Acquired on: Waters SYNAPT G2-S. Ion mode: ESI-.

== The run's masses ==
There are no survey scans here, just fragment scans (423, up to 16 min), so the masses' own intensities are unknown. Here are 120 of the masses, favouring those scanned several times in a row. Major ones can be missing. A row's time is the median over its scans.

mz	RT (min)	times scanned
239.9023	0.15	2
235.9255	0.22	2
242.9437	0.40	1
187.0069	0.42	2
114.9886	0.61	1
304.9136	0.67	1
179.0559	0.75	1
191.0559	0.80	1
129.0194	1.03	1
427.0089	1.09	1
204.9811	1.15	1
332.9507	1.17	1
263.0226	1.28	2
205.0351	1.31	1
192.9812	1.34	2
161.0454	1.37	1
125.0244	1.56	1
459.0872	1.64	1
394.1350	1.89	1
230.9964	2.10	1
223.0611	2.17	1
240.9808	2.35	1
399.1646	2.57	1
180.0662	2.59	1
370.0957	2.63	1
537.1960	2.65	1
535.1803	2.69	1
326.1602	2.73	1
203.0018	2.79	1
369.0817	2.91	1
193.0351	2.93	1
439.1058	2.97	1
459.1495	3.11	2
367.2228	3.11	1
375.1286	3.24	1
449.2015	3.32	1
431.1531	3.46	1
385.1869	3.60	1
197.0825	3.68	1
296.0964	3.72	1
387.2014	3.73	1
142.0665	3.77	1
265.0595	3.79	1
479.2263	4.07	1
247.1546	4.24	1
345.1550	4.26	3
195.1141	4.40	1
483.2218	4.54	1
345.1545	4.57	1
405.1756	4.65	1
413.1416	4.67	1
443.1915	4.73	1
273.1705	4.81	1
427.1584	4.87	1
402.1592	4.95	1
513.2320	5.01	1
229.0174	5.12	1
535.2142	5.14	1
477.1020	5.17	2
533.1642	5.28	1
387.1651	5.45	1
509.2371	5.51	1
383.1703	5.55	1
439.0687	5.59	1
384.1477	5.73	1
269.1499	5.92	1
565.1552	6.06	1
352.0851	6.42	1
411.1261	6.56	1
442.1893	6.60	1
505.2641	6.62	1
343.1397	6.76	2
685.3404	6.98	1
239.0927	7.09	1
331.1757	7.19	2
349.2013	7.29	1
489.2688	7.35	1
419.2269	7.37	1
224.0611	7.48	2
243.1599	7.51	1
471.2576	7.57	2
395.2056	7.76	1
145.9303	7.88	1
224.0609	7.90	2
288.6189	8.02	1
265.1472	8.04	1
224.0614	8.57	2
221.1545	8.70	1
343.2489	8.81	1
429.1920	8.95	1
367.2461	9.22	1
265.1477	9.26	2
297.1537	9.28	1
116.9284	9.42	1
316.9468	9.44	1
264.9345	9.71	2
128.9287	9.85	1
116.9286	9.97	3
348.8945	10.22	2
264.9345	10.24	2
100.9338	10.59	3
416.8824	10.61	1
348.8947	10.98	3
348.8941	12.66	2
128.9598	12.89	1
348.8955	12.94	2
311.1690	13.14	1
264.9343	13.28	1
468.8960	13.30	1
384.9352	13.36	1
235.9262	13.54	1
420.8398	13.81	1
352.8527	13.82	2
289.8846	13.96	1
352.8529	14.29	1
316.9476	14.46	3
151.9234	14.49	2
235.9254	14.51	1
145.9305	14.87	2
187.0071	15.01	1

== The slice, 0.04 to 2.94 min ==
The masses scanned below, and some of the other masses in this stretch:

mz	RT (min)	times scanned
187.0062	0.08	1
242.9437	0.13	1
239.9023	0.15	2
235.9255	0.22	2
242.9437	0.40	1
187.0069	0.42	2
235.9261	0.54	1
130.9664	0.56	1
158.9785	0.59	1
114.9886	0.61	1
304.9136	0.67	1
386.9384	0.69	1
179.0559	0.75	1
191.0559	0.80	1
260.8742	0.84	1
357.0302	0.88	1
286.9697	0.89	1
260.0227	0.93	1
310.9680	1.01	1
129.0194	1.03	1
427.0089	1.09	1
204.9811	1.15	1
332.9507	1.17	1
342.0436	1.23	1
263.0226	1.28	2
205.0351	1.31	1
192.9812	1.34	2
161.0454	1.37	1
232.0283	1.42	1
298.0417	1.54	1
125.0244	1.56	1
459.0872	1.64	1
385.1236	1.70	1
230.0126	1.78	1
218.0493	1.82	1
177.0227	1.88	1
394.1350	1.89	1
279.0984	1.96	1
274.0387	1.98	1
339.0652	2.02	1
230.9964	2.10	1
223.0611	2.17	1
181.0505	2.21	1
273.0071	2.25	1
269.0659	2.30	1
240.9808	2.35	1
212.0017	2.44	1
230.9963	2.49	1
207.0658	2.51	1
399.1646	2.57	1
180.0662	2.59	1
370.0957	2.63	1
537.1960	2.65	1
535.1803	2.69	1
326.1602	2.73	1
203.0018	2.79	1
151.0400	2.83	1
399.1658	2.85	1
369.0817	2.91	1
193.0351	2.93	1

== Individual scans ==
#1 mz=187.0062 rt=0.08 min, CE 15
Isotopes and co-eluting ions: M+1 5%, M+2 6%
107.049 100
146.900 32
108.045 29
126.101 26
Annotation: Ion C7H7O4S-, likely [M-H]- of C7H8O4S; structure open. (p = 0.96).
Chance of each structure for C7H8O4S [M-H]-:
- p-Cresol sulfate, Cc1ccc(OS(=O)(=O)O)cc1 (8%)
- (3-methylphenyl) hydrogen sulfate, Cc1cccc(OS(=O)(=O)O)c1 (8%)
- o-cresol sulfate, Cc1ccccc1OS(=O)(=O)O (4%)
- something else (80%)
Assigned peaks:
- 107.049 C7H7O- (SO3 lost)

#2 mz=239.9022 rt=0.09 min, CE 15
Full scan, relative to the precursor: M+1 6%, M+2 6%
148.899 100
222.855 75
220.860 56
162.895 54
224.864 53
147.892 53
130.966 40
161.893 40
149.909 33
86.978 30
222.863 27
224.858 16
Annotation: Likely inorganic or metal-containing ion. A better scan would help confirm this. (p = 0.78)

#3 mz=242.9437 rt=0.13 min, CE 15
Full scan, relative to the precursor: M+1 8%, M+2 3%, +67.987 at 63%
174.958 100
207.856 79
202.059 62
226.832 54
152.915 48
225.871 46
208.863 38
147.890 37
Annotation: Likely inorganic or metal-containing ion. A better scan would help confirm this. (p = 0.78)

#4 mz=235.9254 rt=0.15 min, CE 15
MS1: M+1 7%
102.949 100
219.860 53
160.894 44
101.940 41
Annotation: Likely inorganic or metal-containing ion. A better scan would help confirm this. (p = 0.78)

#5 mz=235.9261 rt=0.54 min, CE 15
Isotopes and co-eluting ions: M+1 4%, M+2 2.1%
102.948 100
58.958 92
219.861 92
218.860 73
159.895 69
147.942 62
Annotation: Likely inorganic or metal-containing ion. A better scan would help confirm this. (p = 0.78)

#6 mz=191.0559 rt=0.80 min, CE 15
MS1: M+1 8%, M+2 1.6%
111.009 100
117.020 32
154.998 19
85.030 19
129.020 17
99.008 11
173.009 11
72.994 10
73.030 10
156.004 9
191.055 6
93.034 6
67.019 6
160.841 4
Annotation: Composition C7H11O6-; not identified further. (p = 0.93).
Assigned peaks:
- 191.055 C7H11O6- precursor
- 129.020 C5H5O4- (C2H6O2 lost)
- 117.020 C4H5O4- (C3H6O2 lost)
- 111.009 C5H3O3-
- 99.008 C4H3O3- (C3H8O3 lost)
- 93.034 C6H5O-
- 85.030 C4H5O2- (C3H6O4 lost)
- 73.030 C3H5O2- (C4H6O4 lost)
- 72.994 C2HO3- (C5H10O3 lost)
- 67.019 C4H3O- (C3H8O5 lost)

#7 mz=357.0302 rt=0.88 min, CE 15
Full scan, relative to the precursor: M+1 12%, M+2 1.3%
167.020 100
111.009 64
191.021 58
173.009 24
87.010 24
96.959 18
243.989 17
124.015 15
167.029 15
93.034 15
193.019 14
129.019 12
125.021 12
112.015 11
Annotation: Composition C10H6N8NaO6-; not identified further. This ion alone may not settle the call.

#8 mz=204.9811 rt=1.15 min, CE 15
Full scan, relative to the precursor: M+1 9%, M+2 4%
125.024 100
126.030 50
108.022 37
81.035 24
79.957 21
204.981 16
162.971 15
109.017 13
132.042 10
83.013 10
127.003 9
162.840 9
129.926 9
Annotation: Ion C6H5O6S-, likely [M-H]- of C6H6O6S; structure open. (p = 0.76).
Chance of each structure for C6H6O6S [M-H]-:
- 3-Hydroxy-2-methyl-4-pyrone sulfate, Cc1occc(=O)c1OS(=O)(=O)O (43%)
- O=S(=O)(O)Oc1cc(O)cc(O)c1 (6%)
- something else (51%)
Assigned peaks:
- 204.981 C6H5O6S- precursor
- 162.971 C4H3O5S- (C2H2O lost)
- 127.003 C5H3O4- (CH2O2S lost)
- 125.024 C6H5O3- (SO3 lost)
- 83.013 C4H3O2- (C2H2O4S lost)
- 81.035 C5H5O- (CO5S lost)

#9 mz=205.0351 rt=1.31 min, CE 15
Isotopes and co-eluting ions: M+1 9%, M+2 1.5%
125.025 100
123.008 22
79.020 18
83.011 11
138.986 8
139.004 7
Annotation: Ion C7H9O7-, likely [M-H]- of C7H10O7; structure open. (p = 0.95).
Chance of each structure for C7H10O7 [M-H]-:
- Homocitric acid, O=C(O)CCC(O)(CC(=O)O)C(=O)O (39%)
- 3-(carboxymethyl)-3-hydroxypentanedioic acid, O=C(O)CC(O)(CC(=O)O)CC(=O)O (11%)
- 2-methylcitrate, CC(C(=O)O)C(O)(CC(=O)O)C(=O)O (7%)
- something else (43%)
Assigned peaks:
- 125.025 C6H5O3- (CH4O4 lost)
- 79.020 C5H3O- (C2H6O6 lost)

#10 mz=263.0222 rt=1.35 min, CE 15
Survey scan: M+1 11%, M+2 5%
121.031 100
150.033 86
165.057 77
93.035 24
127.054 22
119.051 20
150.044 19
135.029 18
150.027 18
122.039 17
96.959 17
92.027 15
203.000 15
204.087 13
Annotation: Unknown.

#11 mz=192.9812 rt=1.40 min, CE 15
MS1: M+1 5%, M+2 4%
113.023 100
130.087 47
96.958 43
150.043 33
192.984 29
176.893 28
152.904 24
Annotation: Composition C5H5O6S-; not identified further. A better scan would help confirm this. Much of the strong signal is not assigned to this ion.

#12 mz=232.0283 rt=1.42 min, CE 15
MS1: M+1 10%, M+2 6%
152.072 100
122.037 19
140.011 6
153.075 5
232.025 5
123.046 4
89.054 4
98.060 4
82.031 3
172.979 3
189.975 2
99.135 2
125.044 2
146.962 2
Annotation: Ion C8H10NO5S-, likely [M-H]- of C8H11NO5S; structure open. (p = 0.96). Class: Organic sulfuric acids and derivatives.
Chance of each structure for C8H11NO5S [M-H]-:
- dopamine 3-O-sulfate, NCCc1ccc(O)c(OS(=O)(=O)O)c1 (10%)
- dopamine 4-O-sulfate, NCCc1ccc(OS(=O)(=O)O)c(O)c1 (9%)
- something else (81%)
Assigned peaks:
- 152.072 C8H10NO2- (SO3 lost)
- 123.046 C7H7O2- (CH3NO3S lost)

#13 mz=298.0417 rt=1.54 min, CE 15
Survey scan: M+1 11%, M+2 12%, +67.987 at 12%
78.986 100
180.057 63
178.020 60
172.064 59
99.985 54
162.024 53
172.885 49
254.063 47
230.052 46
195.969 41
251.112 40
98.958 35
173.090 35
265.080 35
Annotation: Ranked ion formulas (unconfirmed): C12H13ClN3O2S-, score 0.22.

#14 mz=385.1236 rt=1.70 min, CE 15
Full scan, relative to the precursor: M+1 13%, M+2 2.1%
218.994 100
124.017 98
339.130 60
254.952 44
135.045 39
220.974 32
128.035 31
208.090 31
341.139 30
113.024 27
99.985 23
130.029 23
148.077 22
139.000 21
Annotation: By mass alone: 128.035 C5H6NO3-.

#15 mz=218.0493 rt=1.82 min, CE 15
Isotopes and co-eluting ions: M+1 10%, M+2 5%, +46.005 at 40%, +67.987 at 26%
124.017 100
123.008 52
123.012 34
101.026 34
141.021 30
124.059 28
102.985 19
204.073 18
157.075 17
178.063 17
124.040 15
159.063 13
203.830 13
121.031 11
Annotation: Ion formula probably C8H12NO4S-. This ion alone may not settle the call. (p = 0.71).
Assigned peaks:
- 141.021 C6H5O4- (C2H7NS lost)
- 124.040 C6H6NO2- (C2H6O2S lost)
- 123.012 C3H7O3S- (C5H5NO lost)
- 121.031 C7H5O2-
- 102.985 C3H3O2S- (C5H9NO2 lost)
- 101.026 C4H5O3- (C4H7NOS lost)

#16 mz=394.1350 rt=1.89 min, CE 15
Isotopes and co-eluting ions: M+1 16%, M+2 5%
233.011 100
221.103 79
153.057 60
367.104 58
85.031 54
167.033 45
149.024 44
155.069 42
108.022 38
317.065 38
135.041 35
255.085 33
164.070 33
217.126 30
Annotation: Unknown.

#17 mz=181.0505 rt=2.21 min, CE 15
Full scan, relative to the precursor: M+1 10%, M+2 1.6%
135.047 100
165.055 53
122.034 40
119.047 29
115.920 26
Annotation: Composition C9H9O4-; not identified further.

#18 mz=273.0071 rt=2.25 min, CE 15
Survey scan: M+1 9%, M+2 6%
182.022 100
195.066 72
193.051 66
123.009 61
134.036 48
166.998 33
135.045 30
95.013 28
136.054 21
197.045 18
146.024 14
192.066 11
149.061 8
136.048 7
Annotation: Ion formula probably C10H9O7S-. (p = 0.57).
Chance of each structure for C10H10O7S [M-H]-:
- ferulic acid 4-sulfate, COc1cc(C=CC(=O)O)ccc1OS(=O)(=O)O (31%)
- Isoferulic acid 3-sulfate, COc1ccc(C=CC(=O)O)cc1OS(=O)(=O)O (5%)
- methyl 3-(4-hydroxy-3-sulfooxyphenyl)prop-2-enoate, COC(=O)C=Cc1ccc(O)c(OS(=O)(=O)O)c1 (3%)
- something else (61%)
Assigned peaks:
- 197.045 C9H9O5- (CO2S lost)
- 193.051 C10H9O4- (SO3 lost)
- 149.061 C9H9O2- (CO5S lost)
- 135.045 C8H7O2- (C2H2O5S lost)
- 95.013 C5H3O2- (C5H6O5S lost)

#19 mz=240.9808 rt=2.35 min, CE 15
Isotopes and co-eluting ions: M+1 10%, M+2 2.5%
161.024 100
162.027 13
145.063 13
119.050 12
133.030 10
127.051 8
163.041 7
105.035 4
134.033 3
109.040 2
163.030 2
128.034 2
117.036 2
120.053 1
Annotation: Composition C7H6NaO6S-; not identified further. This ion alone may not settle the call. Much of the strong signal is not assigned to this ion.

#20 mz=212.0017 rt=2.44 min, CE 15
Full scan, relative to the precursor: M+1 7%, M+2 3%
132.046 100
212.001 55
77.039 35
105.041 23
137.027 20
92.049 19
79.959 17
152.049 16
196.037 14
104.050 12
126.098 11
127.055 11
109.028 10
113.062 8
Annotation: Ion C8H6NO4S-, likely [M-H]- of C8H7NO4S; structure open. (p = 0.90).
Chance of each structure for C8H7NO4S [M-H]-:
- Indoxyl sulfate, O=S(=O)(O)Oc1c[nH]c2ccccc12 (24%)
- 1H-indol-7-yl hydrogen sulfate, O=S(=O)(O)Oc1cccc2cc[nH]c12 (4%)
- something else (72%)
Assigned peaks:
- 212.001 C8H6NO4S- precursor
- 132.046 C8H6NO- (SO3 lost)
- 104.050 C7H6N- (CO4S lost)
- 77.039 C6H5- (C2HNO4S lost)

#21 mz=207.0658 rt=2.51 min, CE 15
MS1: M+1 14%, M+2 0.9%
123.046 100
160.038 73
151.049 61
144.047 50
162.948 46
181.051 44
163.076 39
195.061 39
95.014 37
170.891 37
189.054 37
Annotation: Ion formula probably C11H11O4-. Much of the strong signal is not assigned to this ion.

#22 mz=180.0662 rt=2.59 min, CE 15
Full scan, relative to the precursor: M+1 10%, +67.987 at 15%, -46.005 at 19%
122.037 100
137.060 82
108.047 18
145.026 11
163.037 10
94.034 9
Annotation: Composition C9H10NO3-; not identified further. (p = 1.00).
Assigned peaks:
- 137.060 C8H9O2- (HNCO lost)
- 108.047 C6H6NO- (C3H4O2 lost)

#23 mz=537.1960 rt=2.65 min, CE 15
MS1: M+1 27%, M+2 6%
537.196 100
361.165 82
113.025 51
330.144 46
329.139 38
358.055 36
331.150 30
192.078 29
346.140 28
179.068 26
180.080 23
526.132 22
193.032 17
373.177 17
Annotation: Precursor loses C6H8O6 to 361.165. By mass alone: 113.025 C5H5O3-.

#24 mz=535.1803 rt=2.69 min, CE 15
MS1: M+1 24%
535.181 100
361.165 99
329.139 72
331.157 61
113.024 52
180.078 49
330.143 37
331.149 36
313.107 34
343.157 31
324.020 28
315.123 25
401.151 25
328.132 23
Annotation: Not annotated.

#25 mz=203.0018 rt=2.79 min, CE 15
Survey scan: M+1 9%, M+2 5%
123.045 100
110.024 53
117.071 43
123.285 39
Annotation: Composition C7H7O5S-; not identified further. A better scan would help confirm this. Much of the strong signal is not assigned to this ion.

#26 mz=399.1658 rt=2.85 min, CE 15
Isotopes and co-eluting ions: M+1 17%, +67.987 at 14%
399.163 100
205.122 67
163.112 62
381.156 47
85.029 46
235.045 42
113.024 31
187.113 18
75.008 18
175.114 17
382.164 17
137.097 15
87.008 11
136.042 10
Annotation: Ion formula probably C19H27O9-. (p = 0.79).
Assigned peaks:
- 399.163 C19H27O9- precursor
- 381.156 C19H25O8- (H2O lost)
- 235.045 C8H11O8- (C11H16O lost)
- 205.122 C13H17O2- (C6H10O7 lost)
- 187.113 C13H15O-
- 175.114 C12H15O-
- 163.112 C11H15O-
- 137.097 C9H13O-
- 113.024 C5H5O3-
- 87.008 C3H3O3-
- 85.029 C4H5O2-
- 75.008 C2H3O3-

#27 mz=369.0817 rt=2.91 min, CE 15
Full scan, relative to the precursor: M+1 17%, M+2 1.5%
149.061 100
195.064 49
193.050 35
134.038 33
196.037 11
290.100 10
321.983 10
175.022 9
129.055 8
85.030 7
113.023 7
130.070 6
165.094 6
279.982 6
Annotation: Ion C16H17O10-, likely [M-H]- of C16H18O10; structure open. (p = 0.79).
Assigned peaks:
- 193.050 C10H9O4- (C6H8O6 lost)
- 149.061 C9H9O2-
- 129.055 C6H9O3-
- 113.023 C5H5O3-
- 85.030 C4H5O2-

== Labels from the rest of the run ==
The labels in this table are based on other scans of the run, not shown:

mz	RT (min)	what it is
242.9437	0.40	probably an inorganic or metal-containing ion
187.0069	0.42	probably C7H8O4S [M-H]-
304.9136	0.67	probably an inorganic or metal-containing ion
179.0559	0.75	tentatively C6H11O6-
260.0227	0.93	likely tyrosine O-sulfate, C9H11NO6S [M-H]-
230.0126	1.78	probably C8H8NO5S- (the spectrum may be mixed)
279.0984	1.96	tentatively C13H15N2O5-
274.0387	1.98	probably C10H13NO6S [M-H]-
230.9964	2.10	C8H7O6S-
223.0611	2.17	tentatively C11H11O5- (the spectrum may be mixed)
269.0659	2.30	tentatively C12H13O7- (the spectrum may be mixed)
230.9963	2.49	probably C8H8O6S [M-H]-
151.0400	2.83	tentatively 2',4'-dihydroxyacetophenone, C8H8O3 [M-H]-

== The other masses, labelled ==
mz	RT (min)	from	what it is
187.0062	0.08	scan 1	probably C7H8O4S [M-H]-
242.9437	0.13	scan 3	probably an inorganic or metal-containing ion
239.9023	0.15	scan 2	probably an inorganic or metal-containing ion
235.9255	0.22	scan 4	probably an inorganic or metal-containing ion
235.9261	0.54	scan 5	probably an inorganic or metal-containing ion
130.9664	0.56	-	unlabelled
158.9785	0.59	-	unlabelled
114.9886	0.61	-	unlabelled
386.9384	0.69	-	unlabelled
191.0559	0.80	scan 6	C7H11O6-
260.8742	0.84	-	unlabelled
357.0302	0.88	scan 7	probably C10H6N8NaO6-
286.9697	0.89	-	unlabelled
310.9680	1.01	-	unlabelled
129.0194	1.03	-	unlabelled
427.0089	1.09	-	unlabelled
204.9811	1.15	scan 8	probably C6H6O6S [M-H]-
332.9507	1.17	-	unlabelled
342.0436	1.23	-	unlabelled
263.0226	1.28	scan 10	unlabelled
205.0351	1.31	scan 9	probably C7H10O7 [M-H]-
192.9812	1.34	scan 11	probably C5H5O6S- (the spectrum may be mixed)
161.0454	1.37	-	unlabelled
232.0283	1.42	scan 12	probably C8H11NO5S [M-H]-
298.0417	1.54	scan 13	unlabelled
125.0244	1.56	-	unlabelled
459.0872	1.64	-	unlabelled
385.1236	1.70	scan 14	unlabelled
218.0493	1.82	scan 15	tentatively C8H12NO4S-
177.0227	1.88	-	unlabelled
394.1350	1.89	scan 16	unlabelled
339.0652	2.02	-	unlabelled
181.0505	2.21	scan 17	probably C9H9O4-
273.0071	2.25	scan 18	tentatively C10H9O7S-
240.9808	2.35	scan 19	probably C7H6NaO6S- (the spectrum may be mixed)
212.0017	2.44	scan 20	probably C8H7NO4S [M-H]-
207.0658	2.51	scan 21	tentatively C11H11O4- (the spectrum may be mixed)
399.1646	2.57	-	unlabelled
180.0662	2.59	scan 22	C9H10NO3-
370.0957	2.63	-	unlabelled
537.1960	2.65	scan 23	unlabelled
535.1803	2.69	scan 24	unlabelled
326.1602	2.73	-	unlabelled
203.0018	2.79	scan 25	probably C7H7O5S- (the spectrum may be mixed)
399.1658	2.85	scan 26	tentatively C19H27O9-
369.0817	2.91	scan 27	probably C16H18O10 [M-H]-
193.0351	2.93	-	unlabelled